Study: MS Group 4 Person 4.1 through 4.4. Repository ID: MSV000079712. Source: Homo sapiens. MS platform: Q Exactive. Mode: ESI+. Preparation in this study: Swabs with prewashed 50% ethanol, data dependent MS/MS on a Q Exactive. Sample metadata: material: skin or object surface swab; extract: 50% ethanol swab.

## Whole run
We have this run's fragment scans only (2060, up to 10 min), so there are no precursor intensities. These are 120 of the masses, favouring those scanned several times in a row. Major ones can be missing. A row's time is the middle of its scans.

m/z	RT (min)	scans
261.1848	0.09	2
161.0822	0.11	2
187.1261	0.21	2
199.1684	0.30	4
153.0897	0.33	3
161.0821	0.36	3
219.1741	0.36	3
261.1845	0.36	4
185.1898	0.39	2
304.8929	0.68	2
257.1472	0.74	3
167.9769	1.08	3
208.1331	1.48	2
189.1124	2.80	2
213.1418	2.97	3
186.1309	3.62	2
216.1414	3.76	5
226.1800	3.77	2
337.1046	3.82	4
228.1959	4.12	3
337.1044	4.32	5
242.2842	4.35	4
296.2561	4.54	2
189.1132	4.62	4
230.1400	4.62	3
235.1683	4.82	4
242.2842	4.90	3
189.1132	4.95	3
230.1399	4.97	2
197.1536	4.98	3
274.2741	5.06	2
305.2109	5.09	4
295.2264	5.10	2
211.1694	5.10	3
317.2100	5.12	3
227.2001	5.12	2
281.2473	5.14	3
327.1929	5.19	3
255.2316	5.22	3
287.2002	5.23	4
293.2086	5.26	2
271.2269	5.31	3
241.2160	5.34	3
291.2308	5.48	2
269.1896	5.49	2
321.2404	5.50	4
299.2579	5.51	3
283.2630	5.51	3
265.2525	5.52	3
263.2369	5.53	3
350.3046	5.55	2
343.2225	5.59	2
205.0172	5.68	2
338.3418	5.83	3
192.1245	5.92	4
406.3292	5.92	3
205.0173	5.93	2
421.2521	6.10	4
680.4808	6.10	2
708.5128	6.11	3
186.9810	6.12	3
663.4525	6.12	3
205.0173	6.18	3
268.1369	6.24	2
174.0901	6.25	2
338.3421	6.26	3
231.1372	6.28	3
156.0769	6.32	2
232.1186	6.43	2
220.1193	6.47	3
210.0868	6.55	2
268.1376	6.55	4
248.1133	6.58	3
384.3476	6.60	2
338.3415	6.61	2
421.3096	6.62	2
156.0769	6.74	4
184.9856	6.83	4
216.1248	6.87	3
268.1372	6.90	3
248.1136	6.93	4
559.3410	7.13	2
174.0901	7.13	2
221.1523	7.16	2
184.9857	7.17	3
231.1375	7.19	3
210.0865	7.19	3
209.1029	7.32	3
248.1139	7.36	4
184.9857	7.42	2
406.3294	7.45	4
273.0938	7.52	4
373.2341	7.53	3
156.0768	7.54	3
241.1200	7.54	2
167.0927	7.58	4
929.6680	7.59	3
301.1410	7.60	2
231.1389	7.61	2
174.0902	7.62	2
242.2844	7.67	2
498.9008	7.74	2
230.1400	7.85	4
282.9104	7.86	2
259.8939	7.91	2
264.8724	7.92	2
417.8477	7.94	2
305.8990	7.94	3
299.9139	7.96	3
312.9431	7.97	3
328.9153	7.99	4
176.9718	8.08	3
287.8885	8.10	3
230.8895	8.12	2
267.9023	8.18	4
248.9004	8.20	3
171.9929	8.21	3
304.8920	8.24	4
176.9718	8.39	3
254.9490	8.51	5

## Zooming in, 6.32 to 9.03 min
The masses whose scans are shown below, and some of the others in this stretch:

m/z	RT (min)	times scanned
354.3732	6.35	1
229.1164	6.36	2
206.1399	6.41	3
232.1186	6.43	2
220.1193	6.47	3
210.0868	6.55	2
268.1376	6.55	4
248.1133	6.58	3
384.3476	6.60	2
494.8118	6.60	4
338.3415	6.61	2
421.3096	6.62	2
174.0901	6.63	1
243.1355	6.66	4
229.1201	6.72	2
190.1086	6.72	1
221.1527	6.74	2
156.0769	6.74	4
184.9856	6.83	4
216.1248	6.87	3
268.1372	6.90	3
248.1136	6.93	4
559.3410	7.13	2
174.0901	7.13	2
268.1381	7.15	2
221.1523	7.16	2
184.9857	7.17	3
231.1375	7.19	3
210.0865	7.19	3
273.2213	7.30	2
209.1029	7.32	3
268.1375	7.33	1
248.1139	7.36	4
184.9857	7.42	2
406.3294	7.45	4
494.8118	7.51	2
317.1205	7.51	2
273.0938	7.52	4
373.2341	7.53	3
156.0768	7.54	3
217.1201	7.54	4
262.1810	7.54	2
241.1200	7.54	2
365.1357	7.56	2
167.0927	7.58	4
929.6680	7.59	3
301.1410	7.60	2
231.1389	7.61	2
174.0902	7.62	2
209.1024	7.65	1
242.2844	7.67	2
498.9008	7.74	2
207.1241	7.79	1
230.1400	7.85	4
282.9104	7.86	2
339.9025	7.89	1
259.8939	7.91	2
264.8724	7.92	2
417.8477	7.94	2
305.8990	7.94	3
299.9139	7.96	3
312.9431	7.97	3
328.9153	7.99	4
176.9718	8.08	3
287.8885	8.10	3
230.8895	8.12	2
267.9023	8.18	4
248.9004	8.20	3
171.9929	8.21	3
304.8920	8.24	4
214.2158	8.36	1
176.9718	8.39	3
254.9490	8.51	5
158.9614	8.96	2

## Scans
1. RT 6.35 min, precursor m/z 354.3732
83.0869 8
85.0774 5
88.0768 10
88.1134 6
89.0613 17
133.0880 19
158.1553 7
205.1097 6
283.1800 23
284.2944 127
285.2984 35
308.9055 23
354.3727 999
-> Ion formula C23H48NO+; adduct and structure open.

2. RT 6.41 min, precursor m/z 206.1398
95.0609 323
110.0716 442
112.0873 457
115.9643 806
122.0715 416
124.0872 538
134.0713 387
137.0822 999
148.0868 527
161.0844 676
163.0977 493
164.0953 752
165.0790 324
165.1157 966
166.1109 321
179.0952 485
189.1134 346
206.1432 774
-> Mass differences fit NH3 to 189.1134. Fragments with one fitting formula: 134.0713 C7H8N3+, 124.0872 C6H10N3+, 122.0715 C6H8N3+, 112.0873 C5H10N3+, 110.0716 C5H8N3+, 95.0609 C5H7N2+. No formula scored well. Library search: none.

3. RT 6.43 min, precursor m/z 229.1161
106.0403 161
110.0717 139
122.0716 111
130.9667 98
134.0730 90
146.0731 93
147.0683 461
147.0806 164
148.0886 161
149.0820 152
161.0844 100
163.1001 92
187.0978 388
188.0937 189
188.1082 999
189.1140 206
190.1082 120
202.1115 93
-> Fragments with one fitting formula: 122.0716 C6H8N3+, 110.0717 C5H8N3+, 106.0403 C5H4N3+. No formula scored well. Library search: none.

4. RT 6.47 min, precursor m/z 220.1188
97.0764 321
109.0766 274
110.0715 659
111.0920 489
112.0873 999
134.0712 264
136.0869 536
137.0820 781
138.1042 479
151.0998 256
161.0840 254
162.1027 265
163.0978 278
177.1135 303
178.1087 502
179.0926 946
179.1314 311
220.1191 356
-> Best ion formula, uncertain: C10H14N5O+. (p = 0.69).
Peaks: 97.0764 C5H9N2+; 109.0766 C6H9N2+; 110.0715 C5H8N3+; 111.0920 C6H11N2+; 112.0873 C5H10N3+; 134.0712 C7H8N3+ (C3H6N2O lost); 136.0869 C7H10N3+ (C3H4N2O lost); 137.0820 C6H9N4+ (C4H5NO lost); 162.1027 C9H12N3+ (CH2N2O lost); 163.0978 C8H11N4+ (C2H3NO lost); 178.1087 C8H12N5+ (C2H2O lost); 220.1191 C10H14N5O+ (precursor)

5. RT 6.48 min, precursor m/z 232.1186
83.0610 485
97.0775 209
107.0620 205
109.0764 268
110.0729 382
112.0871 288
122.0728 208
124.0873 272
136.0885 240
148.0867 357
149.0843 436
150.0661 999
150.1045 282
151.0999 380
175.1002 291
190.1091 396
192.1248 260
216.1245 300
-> Best ion formula, uncertain: C11H14N5O+. Another ion of the same compound would help confirm this. (p = 0.80).
Peaks: 83.0610 C4H7N2+; 109.0764 C6H9N2+; 112.0871 C5H10N3+; 124.0873 C6H10N3+; 148.0867 C8H10N3+ (C3H4N2O lost); 149.0843 C9H11NO+•; 150.0661 C7H8N3O+ (C4H6N2 lost); 151.0999 C9H13NO+•; 190.1091 C9H12N5+ (C2H2O lost)

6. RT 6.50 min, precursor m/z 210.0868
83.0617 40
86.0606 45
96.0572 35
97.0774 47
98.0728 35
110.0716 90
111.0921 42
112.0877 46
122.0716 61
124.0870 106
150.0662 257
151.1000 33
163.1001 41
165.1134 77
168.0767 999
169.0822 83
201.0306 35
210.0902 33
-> Best ion formula, uncertain: C9H12N3O3+. (p = 0.85).
Peaks: 83.0617 C4H7N2+; 86.0606 C4H8NO+; 97.0774 C5H9N2+; 110.0716 C5H8N3+; 111.0921 C6H11N2+ (C3HNO3 lost); 112.0877 C5H10N3+ (C4H2O3 lost); 122.0716 C6H8N3+ (C3H4O3 lost); 124.0870 C6H10N3+ (C3H2O3 lost); 150.0662 C7H8N3O+ (C2H4O2 lost); 168.0767 C7H10N3O2+ (C2H2O lost); 210.0902 C9H12N3O3+ (precursor)

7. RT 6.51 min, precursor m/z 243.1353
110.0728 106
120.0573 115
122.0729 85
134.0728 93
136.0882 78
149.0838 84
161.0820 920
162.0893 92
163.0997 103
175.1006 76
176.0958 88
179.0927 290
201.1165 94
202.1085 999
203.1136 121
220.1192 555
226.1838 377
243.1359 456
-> Ion formula C12H15N6+; adduct and structure open. Another ion of the same compound would help confirm this.

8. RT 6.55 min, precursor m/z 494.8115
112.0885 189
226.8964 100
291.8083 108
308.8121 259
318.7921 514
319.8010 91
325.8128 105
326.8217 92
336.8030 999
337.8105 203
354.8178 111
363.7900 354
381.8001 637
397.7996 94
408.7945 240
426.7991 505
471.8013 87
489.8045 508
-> Reads as inorganic or metal-containing ion. (p = 0.80)

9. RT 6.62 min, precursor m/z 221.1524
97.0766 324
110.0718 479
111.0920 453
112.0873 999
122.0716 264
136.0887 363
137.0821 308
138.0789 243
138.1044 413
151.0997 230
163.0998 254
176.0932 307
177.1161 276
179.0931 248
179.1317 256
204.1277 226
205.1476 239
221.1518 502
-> Mass differences fit NH3 to 204.1277. Fragments with one fitting formula: 122.0716 C6H8N3+, 112.0873 C5H10N3+, 110.0718 C5H8N3+. No formula scored well. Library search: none.

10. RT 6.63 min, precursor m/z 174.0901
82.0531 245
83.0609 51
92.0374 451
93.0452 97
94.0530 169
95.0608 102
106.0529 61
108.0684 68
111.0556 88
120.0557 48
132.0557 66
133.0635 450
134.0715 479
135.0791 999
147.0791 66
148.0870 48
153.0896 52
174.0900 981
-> Fragments with one fitting formula: 134.0715 C7H8N3+, 132.0557 C7H6N3+. No formula scored well. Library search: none.

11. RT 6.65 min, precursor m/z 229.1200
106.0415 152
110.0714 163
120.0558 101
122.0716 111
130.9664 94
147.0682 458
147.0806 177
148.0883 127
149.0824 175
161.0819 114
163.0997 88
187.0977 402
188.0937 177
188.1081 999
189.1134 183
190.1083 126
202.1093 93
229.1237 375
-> Best ion formula, uncertain: C11H13N6+. This spectrum alone may not be enough to confirm it. (p = 0.68).
Peaks: 106.0415 C5H4N3+; 110.0714 C5H8N3+; 120.0558 C6H6N3+; 122.0716 C6H8N3+; 147.0682 C7H7N4+ (C4H6N2 lost); 147.0806 C8H9N3+•; 148.0883 C8H10N3+ (C3H3N3 lost); 149.0824 C7H9N4+ (C4H4N2 lost); 161.0819 C8H9N4+ (C3H4N2 lost); 187.0977 C10H11N4+ (CH2N2 lost); 188.0937 C9H10N5+ (C2H3N lost); 202.1093 C10H12N5+ (HCN lost)

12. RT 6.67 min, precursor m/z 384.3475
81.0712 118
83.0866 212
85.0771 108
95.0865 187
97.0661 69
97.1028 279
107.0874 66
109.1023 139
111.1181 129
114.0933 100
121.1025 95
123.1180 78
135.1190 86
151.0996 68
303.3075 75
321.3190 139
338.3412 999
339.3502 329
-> Ion formula C23H46NO3+; adduct and structure open. This scan alone may not settle the call.

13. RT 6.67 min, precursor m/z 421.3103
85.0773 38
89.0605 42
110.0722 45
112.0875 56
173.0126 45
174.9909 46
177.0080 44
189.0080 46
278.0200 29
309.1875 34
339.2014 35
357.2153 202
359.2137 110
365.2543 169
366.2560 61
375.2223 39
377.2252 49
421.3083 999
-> Fragments with one fitting formula: 112.0875 C5H10N3+, 89.0605 C4H9O2+. No formula scored well. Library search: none.

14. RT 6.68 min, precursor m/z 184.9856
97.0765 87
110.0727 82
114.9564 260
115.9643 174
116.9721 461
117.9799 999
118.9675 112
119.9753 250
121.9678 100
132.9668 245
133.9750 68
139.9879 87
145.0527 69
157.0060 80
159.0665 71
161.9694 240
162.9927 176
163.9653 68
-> Reads as inorganic or metal-containing ion. (p = 0.80)

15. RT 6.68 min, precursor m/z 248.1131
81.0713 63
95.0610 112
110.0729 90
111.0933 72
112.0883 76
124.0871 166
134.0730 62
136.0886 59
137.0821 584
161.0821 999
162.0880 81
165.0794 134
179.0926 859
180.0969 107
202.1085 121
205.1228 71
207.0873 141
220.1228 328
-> Mass differences fit CH2O2 to 202.1085. Tentative formulas, best first: C10H18NO6+ 0.79. Top candidate: [M+H]+ of C10H17NO6. Assuming C10H18NO6+: assigned product ions: 207.0873 C8H15O6+, 202.1085 C9H16NO4+, 179.0926 C7H15O5+, 161.0821 C7H13O4+, 137.0821 C5H13O4+. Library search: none.

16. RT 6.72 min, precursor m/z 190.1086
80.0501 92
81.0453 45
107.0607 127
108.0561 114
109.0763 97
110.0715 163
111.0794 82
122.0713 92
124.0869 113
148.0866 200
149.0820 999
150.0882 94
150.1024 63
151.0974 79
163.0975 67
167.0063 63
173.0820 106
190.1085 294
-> Ion formula C9H12N5+; adduct and structure open. This scan alone may not settle the call. (p = 0.97).
Peaks: 80.0501 C5H6N+; 81.0453 C4H5N2+; 107.0607 C6H7N2+ (C3H5N3 lost); 108.0561 C5H6N3+ (C4H6N2 lost); 109.0763 C6H9N2+ (C3H3N3 lost); 110.0715 C5H8N3+ (C4H4N2 lost); 122.0713 C6H8N3+ (C3H4N2 lost); 124.0869 C6H10N3+ (C3H2N2 lost); 148.0866 C8H10N3+ (CH2N2 lost); 149.0820 C7H9N4+ (C2H3N lost); 150.1024 C8H12N3+ (CN2 lost); 173.0820 C9H9N4+ (NH3 lost); 190.1085 C9H12N5+ (precursor)

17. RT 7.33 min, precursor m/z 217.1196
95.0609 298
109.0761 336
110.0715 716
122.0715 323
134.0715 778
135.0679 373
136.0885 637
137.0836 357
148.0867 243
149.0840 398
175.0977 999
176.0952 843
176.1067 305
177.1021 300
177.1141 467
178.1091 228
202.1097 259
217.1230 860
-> Fragments with one fitting formula: 134.0715 C7H8N3+, 122.0715 C6H8N3+, 110.0715 C5H8N3+, 109.0761 C6H9N2+, 95.0609 C5H7N2+. No formula scored well. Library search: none.

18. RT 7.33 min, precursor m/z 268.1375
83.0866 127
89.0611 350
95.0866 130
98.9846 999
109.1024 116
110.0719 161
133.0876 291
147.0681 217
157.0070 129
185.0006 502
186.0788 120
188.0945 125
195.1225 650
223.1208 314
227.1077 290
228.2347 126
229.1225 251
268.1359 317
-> Best ion formula, uncertain: C10H22NO7+. This spectrum alone may not be enough to confirm it. Much of the strong signal is not assigned to this ion.

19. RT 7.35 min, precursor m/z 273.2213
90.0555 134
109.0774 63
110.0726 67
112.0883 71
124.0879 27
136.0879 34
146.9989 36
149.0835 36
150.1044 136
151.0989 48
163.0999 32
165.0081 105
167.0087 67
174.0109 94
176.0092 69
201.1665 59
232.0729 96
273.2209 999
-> Best ion formula, uncertain: C19H29O+. This spectrum alone may not be enough to confirm it.

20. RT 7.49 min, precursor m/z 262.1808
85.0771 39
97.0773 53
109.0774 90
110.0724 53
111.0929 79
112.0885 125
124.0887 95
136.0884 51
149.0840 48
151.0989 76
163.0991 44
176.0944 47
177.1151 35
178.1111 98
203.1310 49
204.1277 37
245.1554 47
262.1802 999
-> Best ion formula, uncertain: C16H24NO2+. This scan alone may not settle the call.

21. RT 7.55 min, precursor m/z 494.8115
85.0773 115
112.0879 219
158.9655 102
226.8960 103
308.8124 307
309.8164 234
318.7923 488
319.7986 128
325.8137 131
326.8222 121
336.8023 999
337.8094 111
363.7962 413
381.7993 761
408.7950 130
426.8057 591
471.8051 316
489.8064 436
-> Reads as inorganic or metal-containing ion. (p = 0.80)

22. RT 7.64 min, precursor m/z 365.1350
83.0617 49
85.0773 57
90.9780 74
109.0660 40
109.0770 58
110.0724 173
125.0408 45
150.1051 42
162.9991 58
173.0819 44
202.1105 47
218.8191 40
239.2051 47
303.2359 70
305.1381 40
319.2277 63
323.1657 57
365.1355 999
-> Fragments with one fitting formula: 109.0770 C6H9N2+, 109.0660 C7H9O+. No formula scored well. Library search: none.

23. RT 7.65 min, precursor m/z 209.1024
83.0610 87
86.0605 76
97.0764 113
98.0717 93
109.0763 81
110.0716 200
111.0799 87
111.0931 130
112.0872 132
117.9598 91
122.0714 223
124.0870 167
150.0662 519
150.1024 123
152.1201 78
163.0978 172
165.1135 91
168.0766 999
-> Best ion formula, uncertain: C9H13N4O2+. (p = 0.88).
Peaks: 83.0610 C4H7N2+; 86.0605 C4H8NO+; 97.0764 C5H9N2+; 98.0717 C4H8N3+; 109.0763 C6H9N2+; 110.0716 C5H8N3+ (C4H5NO2 lost); 111.0931 C6H11N2+ (C3H2N2O2 lost); 112.0872 C5H10N3+ (C4H3NO2 lost); 122.0714 C6H8N3+ (C3H5NO2 lost); 124.0870 C6H10N3+ (C3H3NO2 lost); 150.0662 C7H8N3O+ (C2H5NO lost); 150.1024 C8H12N3+ (CHNO2 lost); 163.0978 C8H11N4+ (CH2O2 lost); 165.1135 C8H13N4+ (CO2 lost); 168.0766 C7H10N3O2+ (C2H3N lost)

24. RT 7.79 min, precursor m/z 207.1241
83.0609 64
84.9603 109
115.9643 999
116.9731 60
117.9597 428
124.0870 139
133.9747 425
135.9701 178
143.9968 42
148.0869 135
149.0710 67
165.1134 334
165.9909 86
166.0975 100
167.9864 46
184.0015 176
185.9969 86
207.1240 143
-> Ion formula C10H15N4O+; adduct and structure open. This scan alone may not settle the call. Much of the strong signal is not assigned to this ion.

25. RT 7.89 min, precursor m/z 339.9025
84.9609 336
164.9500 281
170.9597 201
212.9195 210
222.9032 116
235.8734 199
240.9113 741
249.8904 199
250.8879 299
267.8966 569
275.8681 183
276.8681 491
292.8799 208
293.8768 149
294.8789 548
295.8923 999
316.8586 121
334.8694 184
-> Reads as inorganic or metal-containing ion. (p = 0.80)

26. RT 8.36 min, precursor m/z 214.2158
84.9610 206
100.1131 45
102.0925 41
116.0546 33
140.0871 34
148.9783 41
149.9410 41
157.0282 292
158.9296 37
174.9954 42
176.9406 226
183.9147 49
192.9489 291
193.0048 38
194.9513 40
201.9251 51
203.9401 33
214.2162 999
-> Fragments with one fitting formula: 102.0925 C5H12NO+, 100.1131 C6H14N+. No formula scored well. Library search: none.

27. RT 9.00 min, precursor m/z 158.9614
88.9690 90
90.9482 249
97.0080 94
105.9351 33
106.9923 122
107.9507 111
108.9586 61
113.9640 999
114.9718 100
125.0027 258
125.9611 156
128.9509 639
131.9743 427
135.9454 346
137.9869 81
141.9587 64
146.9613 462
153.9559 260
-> Reads as salt cluster ion. (p = 0.80)

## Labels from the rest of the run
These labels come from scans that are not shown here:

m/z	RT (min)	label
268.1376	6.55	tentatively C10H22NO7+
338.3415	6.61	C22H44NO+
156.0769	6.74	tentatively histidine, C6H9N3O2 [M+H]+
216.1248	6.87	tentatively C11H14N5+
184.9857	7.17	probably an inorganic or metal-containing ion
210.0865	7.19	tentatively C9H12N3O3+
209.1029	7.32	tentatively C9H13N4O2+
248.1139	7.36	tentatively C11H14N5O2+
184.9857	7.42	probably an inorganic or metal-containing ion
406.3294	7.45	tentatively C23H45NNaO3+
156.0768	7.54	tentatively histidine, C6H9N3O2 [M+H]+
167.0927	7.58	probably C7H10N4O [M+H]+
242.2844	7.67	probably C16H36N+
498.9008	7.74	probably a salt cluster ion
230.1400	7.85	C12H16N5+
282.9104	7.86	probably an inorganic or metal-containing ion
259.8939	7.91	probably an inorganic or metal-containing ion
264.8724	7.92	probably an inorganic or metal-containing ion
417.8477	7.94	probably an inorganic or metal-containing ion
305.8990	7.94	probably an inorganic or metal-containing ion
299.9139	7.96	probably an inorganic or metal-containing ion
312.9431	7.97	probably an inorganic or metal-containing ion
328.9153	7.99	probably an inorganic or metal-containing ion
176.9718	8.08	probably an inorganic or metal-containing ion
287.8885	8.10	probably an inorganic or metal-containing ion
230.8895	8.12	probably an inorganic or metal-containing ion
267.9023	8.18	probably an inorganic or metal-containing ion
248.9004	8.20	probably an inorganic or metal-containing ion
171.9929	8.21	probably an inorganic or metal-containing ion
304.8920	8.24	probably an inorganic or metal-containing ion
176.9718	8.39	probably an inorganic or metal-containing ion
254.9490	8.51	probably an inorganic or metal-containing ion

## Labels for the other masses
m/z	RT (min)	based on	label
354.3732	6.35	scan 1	probably C23H48NO+
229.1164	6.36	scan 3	unassigned
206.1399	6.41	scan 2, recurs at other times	unassigned (perhaps background, or a peak's tail)
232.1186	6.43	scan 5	tentatively C11H14N5O+
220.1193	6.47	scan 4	tentatively C10H14N5O+
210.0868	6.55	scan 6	tentatively C9H12N3O3+
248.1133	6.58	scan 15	unassigned
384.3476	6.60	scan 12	probably C23H46NO3+
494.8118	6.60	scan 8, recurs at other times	probably an inorganic or metal-containing ion (perhaps background, or a peak's tail)
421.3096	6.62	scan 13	unassigned
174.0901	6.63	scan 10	unassigned
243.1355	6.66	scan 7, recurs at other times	probably C12H15N6+ (perhaps background, or a peak's tail)
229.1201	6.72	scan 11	tentatively C11H13N6+
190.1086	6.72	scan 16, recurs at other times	probably C9H12N5+ (perhaps background, or a peak's tail)
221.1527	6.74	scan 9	unassigned
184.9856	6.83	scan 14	probably an inorganic or metal-containing ion
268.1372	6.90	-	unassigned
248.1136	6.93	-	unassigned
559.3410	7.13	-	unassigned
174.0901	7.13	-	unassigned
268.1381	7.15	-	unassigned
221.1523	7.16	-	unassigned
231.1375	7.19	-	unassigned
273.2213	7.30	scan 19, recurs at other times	tentatively C19H29O+ (perhaps background, or a peak's tail)
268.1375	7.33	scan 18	tentatively C10H22NO7+ (the spectrum may be mixed)
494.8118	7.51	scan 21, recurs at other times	probably an inorganic or metal-containing ion (perhaps background, or a peak's tail)
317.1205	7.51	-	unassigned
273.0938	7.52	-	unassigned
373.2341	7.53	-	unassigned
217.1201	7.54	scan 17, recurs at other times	unassigned (perhaps background, or a peak's tail)
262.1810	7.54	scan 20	tentatively C16H24NO2+
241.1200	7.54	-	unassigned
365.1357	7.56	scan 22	unassigned
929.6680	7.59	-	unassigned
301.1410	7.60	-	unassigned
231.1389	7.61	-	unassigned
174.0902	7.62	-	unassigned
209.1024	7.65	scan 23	tentatively C9H13N4O2+
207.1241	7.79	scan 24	probably C10H15N4O+ (the spectrum may be mixed)
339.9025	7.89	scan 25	probably an inorganic or metal-containing ion
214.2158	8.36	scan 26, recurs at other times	unassigned (perhaps background, or a peak's tail)
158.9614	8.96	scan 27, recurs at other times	probably a salt cluster ion (perhaps background, or a peak's tail)